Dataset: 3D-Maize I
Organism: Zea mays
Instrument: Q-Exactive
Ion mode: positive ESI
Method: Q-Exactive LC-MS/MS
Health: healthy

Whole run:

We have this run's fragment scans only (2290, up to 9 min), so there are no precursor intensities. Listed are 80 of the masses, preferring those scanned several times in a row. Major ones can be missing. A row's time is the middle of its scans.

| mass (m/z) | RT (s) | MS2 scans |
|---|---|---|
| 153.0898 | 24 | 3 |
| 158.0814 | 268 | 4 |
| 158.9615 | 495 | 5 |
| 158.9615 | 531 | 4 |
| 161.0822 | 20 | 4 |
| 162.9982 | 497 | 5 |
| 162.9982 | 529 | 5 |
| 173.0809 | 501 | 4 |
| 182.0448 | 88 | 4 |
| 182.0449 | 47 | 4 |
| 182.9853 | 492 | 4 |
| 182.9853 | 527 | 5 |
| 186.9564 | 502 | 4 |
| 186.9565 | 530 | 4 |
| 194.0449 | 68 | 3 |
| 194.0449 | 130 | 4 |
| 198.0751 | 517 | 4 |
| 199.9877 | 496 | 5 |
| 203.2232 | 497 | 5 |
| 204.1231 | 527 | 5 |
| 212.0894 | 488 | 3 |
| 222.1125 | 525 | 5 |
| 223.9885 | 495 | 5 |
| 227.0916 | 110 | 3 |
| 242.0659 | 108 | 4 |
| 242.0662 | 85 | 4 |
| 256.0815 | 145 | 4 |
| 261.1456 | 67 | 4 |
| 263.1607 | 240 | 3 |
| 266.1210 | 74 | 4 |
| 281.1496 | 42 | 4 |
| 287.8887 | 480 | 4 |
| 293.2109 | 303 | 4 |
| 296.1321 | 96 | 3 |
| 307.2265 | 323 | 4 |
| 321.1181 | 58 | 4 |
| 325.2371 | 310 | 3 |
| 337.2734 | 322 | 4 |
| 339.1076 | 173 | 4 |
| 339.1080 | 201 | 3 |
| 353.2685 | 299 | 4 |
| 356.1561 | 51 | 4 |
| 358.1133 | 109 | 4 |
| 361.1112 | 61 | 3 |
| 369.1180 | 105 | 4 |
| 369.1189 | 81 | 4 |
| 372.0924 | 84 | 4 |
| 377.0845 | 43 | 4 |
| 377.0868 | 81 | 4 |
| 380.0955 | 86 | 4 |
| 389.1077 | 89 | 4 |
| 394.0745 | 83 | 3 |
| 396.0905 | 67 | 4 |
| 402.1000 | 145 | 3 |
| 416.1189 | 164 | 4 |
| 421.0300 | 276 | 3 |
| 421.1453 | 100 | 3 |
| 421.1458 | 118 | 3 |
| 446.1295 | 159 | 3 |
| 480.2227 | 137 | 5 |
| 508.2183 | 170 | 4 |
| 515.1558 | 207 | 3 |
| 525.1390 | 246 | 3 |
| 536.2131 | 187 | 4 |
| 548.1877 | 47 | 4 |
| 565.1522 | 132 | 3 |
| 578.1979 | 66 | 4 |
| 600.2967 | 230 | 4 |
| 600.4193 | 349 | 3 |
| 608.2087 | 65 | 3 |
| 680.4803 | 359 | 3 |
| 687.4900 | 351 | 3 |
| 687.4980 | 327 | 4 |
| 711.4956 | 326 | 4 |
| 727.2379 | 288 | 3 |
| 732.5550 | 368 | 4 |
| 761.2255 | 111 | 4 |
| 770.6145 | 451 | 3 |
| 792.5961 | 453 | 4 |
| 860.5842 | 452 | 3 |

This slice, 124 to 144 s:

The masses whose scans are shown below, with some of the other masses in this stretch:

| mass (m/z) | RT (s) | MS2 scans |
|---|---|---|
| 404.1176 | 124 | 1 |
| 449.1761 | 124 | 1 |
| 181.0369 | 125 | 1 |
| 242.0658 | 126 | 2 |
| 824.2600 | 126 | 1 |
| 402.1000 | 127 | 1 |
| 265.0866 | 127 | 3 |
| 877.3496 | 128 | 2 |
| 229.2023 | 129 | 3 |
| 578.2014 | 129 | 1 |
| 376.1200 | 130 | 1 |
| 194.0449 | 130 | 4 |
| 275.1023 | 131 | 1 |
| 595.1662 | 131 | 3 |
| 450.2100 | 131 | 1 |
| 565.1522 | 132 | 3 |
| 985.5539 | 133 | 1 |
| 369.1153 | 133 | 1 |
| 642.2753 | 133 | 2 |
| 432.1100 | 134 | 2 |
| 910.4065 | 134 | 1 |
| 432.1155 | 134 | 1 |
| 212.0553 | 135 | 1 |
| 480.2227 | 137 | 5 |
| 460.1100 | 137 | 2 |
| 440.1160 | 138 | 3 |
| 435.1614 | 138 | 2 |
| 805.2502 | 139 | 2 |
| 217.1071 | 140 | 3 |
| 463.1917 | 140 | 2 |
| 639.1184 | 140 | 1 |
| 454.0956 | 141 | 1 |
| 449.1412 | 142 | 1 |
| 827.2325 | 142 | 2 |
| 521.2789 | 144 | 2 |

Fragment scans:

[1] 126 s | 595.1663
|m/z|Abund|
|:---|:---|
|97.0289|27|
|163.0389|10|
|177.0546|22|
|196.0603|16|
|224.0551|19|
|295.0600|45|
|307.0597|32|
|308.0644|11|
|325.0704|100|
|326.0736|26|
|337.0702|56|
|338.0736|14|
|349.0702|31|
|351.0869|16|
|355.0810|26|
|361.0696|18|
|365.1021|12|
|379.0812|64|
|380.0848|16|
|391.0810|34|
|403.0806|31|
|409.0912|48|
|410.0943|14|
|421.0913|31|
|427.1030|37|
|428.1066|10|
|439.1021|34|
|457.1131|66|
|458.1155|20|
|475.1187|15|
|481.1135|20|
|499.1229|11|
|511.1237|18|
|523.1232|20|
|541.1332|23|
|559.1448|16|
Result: The ion is C27H31O15+.

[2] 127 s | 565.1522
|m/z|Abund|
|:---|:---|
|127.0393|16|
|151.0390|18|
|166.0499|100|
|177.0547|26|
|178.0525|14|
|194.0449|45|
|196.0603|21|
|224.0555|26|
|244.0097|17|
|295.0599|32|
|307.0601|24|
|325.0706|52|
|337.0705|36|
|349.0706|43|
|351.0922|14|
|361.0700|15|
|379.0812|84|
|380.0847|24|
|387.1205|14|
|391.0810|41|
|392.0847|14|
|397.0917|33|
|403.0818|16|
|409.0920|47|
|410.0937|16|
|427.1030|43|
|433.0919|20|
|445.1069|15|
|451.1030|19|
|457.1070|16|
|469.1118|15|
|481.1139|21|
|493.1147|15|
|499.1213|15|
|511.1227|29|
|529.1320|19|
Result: The ion is C26H29O14+. Some main peaks are unassigned, so the spectrum may be mixed.

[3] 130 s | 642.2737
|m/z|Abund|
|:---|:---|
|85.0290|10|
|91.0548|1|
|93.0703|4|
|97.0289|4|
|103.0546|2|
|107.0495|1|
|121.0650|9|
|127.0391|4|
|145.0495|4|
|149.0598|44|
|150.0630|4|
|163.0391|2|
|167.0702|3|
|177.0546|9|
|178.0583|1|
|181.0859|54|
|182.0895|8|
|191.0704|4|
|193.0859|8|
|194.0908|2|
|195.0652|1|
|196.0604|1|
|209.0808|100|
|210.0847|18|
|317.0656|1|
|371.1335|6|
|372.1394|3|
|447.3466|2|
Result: Likely formula C30H40O14 ([M+NH4]+, ion C30H44NO14+).
Assigned peaks:
371.1335 = C17H23O9+
209.0808 = C11H13O4+
193.0859 = C11H13O3+
181.0859 = C10H13O3+
177.0546 = C10H9O3+
149.0598 = C9H9O2+
145.0495 = C6H9O4+
127.0391 = C6H7O3+
121.0650 = C8H9O+
85.0290 = C4H5O2+

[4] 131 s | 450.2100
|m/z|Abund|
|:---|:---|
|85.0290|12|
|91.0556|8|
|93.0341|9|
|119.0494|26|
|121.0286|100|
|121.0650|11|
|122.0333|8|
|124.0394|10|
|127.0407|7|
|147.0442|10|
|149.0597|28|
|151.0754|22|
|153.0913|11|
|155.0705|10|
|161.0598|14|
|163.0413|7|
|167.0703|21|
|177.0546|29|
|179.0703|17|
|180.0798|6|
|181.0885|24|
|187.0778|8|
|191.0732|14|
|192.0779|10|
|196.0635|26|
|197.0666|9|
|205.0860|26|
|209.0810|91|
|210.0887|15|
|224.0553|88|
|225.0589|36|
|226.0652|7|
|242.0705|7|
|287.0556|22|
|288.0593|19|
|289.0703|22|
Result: Low-mass fragments fit 155.0705 C8H11O3+, 124.0394 C6H6NO2+, 121.0650 C8H9O+, 93.0341 C6H5O+, 85.0290 C4H5O2+.

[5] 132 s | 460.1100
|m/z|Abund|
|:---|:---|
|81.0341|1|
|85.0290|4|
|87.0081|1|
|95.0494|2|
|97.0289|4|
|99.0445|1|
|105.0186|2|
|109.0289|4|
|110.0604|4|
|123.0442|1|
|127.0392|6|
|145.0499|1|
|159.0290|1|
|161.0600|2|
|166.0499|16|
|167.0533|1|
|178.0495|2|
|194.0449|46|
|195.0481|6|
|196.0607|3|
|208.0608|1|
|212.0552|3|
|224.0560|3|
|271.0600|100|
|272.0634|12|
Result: Best ion formula, uncertain: C18H22NO13+. A better scan would help confirm this.
Assigned peaks:
271.0600 = C15H11O5+
194.0449 = C9H8NO4+
166.0499 = C8H8NO3+
127.0392 = C6H7O3+
Possible structures for C18H21NO13 [M+H]+ (probability):
0.10 COc1ccc2c(c1)OC(OC1OC(COC(=O)CC(=O)O)C(O)C(O)C1O)C(=O)N2O (in silico)
0.90 other

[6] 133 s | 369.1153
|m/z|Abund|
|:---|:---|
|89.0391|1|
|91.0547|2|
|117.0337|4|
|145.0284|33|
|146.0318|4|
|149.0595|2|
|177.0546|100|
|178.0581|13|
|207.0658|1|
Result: Unknown.

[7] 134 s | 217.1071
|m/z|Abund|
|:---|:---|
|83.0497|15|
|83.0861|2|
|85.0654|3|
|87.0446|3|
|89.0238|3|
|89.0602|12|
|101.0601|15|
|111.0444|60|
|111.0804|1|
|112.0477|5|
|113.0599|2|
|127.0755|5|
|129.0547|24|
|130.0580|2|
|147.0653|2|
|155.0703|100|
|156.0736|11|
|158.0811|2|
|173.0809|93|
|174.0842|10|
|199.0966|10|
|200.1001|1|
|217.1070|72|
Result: [M+H]+ of C10H16O5; a weak lead is Lactone G (AA-DEG), O=C1CCCCC(=O)OCCOCCO1 or something close to it.
Assigned peaks:
217.1070 = C10H17O5+ precursor
199.0966 = C10H15O4+ (H2O lost)
173.0809 = C8H13O4+ (C2H4O lost)
155.0703 = C8H11O3+ (C2H6O2 lost)
129.0547 = C6H9O3+ (C4H8O2 lost)
127.0755 = C7H11O2+ (C3H6O3 lost)
111.0444 = C6H7O2+ (C4H10O3 lost)
101.0601 = C5H9O2+ (C5H8O3 lost)
89.0602 = C4H9O2+ (C6H8O3 lost)
83.0497 = C5H7O+ (C5H10O4 lost)
Possible structures for C10H16O5 [M+H]+ (probability):
0.31 Lactone G (AA-DEG), O=C1CCCCC(=O)OCCOCCO1
0.69 other

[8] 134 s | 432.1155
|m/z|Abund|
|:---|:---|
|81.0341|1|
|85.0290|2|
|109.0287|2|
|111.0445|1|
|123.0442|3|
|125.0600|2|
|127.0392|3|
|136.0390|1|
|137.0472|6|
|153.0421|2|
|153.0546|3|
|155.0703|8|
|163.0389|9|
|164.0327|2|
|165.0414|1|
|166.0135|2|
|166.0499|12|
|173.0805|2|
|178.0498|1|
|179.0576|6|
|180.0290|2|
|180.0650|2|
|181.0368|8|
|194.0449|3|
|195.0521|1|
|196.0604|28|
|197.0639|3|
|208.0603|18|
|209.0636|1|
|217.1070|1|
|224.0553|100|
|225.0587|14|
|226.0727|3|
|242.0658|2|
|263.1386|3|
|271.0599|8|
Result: Likely formula C17H21NO12 ([M+H]+, ion C17H22NO12+). Likely class: Organooxygen compounds.
Assigned peaks:
271.0599 = C15H11O5+
224.0553 = C10H10NO5+
208.0603 = C10H10NO4+
196.0604 = C9H10NO4+
166.0499 = C8H8NO3+
163.0389 = C9H7O3+
155.0703 = C8H11O3+

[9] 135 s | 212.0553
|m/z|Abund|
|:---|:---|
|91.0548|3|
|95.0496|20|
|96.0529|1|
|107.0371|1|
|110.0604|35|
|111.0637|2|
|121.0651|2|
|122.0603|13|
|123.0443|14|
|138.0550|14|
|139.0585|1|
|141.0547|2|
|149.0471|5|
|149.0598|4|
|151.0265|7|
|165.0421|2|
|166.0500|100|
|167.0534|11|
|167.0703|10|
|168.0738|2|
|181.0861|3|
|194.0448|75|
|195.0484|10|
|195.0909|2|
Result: [M+H]+ of C9H9NO5, probably DIMBOA, COc1ccc2c(c1)OC(O)C(=O)N2O. Likely class: Benzoxazines.
Assigned peaks:
194.0448 = C9H8NO4+ (H2O lost)
166.0500 = C8H8NO3+ (CH2O2 lost)
138.0550 = C7H8NO2+ (C2H2O3 lost)
123.0443 = C7H7O2+ (C2H3NO3 lost)
122.0603 = C7H8NO+ (C2H2O4 lost)
110.0604 = C6H8NO+ (C3H2O4 lost)
95.0496 = C6H7O+ (C3H3NO4 lost)
Possible structures for C9H9NO5 [M+H]+ (probability):
0.79 DIMBOA, COc1ccc2c(c1)OC(O)C(=O)N2O
0.21 other

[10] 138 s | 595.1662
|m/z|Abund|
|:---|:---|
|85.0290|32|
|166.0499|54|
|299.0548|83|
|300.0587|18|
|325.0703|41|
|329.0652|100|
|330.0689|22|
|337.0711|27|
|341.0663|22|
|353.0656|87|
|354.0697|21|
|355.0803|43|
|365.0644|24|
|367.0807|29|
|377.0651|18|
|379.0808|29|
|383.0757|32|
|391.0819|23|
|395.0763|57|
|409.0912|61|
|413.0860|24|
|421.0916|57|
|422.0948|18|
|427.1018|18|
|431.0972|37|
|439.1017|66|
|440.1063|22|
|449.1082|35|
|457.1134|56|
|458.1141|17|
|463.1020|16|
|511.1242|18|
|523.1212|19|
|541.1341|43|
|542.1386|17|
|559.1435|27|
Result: The ion is C27H31O15+.

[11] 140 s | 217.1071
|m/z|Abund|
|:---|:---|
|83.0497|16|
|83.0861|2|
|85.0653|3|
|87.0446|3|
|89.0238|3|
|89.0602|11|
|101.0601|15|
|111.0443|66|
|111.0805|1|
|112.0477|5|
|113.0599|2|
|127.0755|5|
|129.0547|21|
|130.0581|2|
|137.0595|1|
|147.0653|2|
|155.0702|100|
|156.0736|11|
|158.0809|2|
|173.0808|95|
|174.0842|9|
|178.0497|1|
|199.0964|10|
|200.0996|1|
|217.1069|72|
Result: [M+H]+ of C10H16O5; a weak lead is Lactone G (AA-DEG), O=C1CCCCC(=O)OCCOCCO1 or something close to it.
Assigned peaks:
217.1069 = C10H17O5+ precursor
199.0964 = C10H15O4+ (H2O lost)
173.0808 = C8H13O4+ (C2H4O lost)
155.0702 = C8H11O3+ (C2H6O2 lost)
129.0547 = C6H9O3+ (C4H8O2 lost)
127.0755 = C7H11O2+ (C3H6O3 lost)
111.0443 = C6H7O2+ (C4H10O3 lost)
101.0601 = C5H9O2+ (C5H8O3 lost)
89.0602 = C4H9O2+ (C6H8O3 lost)
83.0497 = C5H7O+ (C5H10O4 lost)
Possible structures for C10H16O5 [M+H]+ (probability):
0.31 Lactone G (AA-DEG), O=C1CCCCC(=O)OCCOCCO1
0.69 other

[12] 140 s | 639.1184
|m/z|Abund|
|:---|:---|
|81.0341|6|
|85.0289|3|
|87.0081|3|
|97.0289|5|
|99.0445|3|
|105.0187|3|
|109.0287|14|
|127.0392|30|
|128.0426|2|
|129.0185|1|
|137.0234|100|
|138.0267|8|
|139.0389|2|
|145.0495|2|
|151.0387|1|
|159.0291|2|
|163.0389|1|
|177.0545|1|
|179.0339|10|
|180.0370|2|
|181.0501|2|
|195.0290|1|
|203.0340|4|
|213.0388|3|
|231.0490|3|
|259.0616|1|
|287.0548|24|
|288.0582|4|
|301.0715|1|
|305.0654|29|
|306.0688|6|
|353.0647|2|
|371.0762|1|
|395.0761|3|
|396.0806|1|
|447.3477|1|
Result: Best ion formula, uncertain: C27H27O18+.
Assigned peaks:
305.0654 = C15H13O7+
287.0548 = C15H11O6+
179.0339 = C9H7O4+
137.0234 = C7H5O3+
127.0392 = C6H7O3+
109.0287 = C6H5O2+
97.0289 = C5H5O2+
81.0341 = C5H5O+

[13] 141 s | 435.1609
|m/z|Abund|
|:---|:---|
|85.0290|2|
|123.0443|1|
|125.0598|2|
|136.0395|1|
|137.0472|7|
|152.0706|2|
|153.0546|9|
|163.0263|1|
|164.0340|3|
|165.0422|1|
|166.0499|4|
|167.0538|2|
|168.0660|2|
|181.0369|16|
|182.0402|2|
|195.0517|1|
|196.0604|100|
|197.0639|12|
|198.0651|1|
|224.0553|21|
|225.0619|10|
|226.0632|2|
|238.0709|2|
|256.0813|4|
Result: Likely formula C17H23NO11 ([M+NH4]+, ion C17H27N2O11+).
Assigned peaks:
256.0813 = C11H14NO6+ (C6H13NO5 lost)
225.0619 = C7H13O8+
224.0553 = C10H10NO5+
196.0604 = C9H10NO4+
181.0369 = C8H7NO4+•
153.0546 = C8H9O3+
Possible structures for C17H23NO11 [M+NH4]+ (probability):
0.48 HDM2BOA-glucoside, COc1ccc2c(c1OC)OC(OC1OC(CO)C(O)C(O)C1O)C(=O)N2OC
0.52 other

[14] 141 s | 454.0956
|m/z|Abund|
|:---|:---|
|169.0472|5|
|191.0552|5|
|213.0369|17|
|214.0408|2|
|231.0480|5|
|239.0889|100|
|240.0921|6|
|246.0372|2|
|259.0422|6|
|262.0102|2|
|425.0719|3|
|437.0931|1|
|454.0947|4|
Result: Likely formula C17H21NO12 ([M+Na]+, ion C17H21NNaO12+). Another ion of the same compound would help confirm this.
Assigned peaks:
454.0947 = C17H21NNaO12+ precursor
259.0422 = C8H12NaO8+ (C9H9NO4 lost)
239.0889 = C10H16NaO5+
231.0480 = C7H12NaO7+
213.0369 = C7H10NaO6+
191.0552 = C7H11O6+
169.0472 = C6H10NaO4+

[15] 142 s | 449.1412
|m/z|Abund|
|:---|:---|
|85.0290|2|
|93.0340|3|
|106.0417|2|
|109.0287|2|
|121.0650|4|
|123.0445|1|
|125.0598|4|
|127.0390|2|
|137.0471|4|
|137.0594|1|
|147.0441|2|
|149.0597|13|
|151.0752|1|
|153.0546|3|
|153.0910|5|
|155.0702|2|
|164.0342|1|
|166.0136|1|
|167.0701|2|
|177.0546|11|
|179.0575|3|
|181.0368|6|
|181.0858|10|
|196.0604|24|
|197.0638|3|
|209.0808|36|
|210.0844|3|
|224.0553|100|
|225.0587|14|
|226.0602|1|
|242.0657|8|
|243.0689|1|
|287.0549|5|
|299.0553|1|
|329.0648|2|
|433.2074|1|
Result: Elutes with scan 14, and together they fit one molecule, C17H21NO12, as [M+Na]+ there and [M+NH4]+ here. That would make the ion C17H25N2O12+.
Assigned peaks:
287.0549 = C15H11O6+
242.0657 = C10H12NO6+
224.0553 = C10H10NO5+
209.0808 = C11H13O4+
196.0604 = C9H10NO4+
181.0858 = C10H13O3+
177.0546 = C10H9O3+
153.0910 = C9H13O2+
149.0597 = C9H9O2+
121.0650 = C8H9O+

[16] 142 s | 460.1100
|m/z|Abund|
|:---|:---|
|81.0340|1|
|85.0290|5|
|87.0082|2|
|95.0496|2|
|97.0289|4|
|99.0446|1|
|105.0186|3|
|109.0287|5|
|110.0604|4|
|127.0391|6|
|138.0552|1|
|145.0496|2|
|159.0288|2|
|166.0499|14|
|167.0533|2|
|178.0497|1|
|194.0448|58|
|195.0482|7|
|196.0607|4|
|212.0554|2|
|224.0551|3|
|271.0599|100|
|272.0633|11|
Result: Likely formula C18H21NO13 ([M+H]+, ion C18H22NO13+). A better scan would help confirm this.
Assigned peaks:
271.0599 = C15H11O5+
194.0448 = C9H8NO4+
166.0499 = C8H8NO3+
127.0391 = C6H7O3+
110.0604 = C6H8NO+
109.0287 = C6H5O2+
97.0289 = C5H5O2+
85.0290 = C4H5O2+
Possible structures for C18H21NO13 [M+H]+ (probability):
0.16 COc1ccc2c(c1)OC(OC1OC(COC(=O)CC(=O)O)C(O)C(O)C1O)C(=O)N2O (in silico)
0.84 other

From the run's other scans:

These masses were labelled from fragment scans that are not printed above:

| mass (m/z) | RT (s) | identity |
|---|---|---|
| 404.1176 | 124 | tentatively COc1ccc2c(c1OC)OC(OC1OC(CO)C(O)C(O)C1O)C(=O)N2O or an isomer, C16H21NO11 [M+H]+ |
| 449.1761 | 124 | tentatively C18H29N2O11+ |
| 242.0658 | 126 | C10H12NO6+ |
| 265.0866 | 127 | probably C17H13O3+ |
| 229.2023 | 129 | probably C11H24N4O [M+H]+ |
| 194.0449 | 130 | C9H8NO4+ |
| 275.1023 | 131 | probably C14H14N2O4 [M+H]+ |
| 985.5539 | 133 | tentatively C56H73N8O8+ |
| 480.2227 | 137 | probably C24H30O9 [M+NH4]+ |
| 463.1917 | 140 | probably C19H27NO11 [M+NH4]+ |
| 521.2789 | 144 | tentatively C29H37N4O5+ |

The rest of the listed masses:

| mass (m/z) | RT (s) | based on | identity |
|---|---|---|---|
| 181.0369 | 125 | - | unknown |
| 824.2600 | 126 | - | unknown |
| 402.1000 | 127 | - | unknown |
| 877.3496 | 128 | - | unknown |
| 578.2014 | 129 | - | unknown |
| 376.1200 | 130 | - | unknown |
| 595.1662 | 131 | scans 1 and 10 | probably C27H31O15+ |
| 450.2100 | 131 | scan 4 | unknown |
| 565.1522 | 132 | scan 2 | probably C26H29O14+ (the spectrum may be mixed) |
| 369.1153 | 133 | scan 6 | unknown |
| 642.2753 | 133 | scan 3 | probably C30H40O14 [M+NH4]+ |
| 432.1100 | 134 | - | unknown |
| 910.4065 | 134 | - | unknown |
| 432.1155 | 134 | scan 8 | probably C17H21NO12 [M+H]+ |
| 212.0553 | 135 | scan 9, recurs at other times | likely DIMBOA, C9H9NO5 [M+H]+ (perhaps background, or a peak's tail) |
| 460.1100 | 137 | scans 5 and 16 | probably C18H21NO13 [M+H]+ |
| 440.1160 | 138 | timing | probably [M+Na]+ of the molecule that gives 435.1614 (C17H23NO11) |
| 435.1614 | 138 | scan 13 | probably C17H23NO11 [M+NH4]+ |
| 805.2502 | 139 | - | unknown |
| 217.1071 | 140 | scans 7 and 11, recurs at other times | tentatively Lactone G (AA-DEG) or an isomer, C10H16O5 [M+H]+, usually a lab contaminant (perhaps background, or a peak's tail) |
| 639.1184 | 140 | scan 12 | tentatively C27H27O18+ |
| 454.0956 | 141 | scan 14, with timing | probably [M+Na]+ of the molecule that gives 449.1412 (C17H21NO12) |
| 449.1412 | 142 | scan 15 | probably C17H21NO12 [M+NH4]+ |
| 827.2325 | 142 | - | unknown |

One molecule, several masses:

- At 138 s, 2 masses probably come from one molecule, C17H23NO11: 435.1614 [M+NH4]+ and 440.1160 [M+Na]+.
- At 142 s, 2 masses probably come from one molecule, C17H21NO12: 449.1412 [M+NH4]+ and 454.0956 [M+Na]+.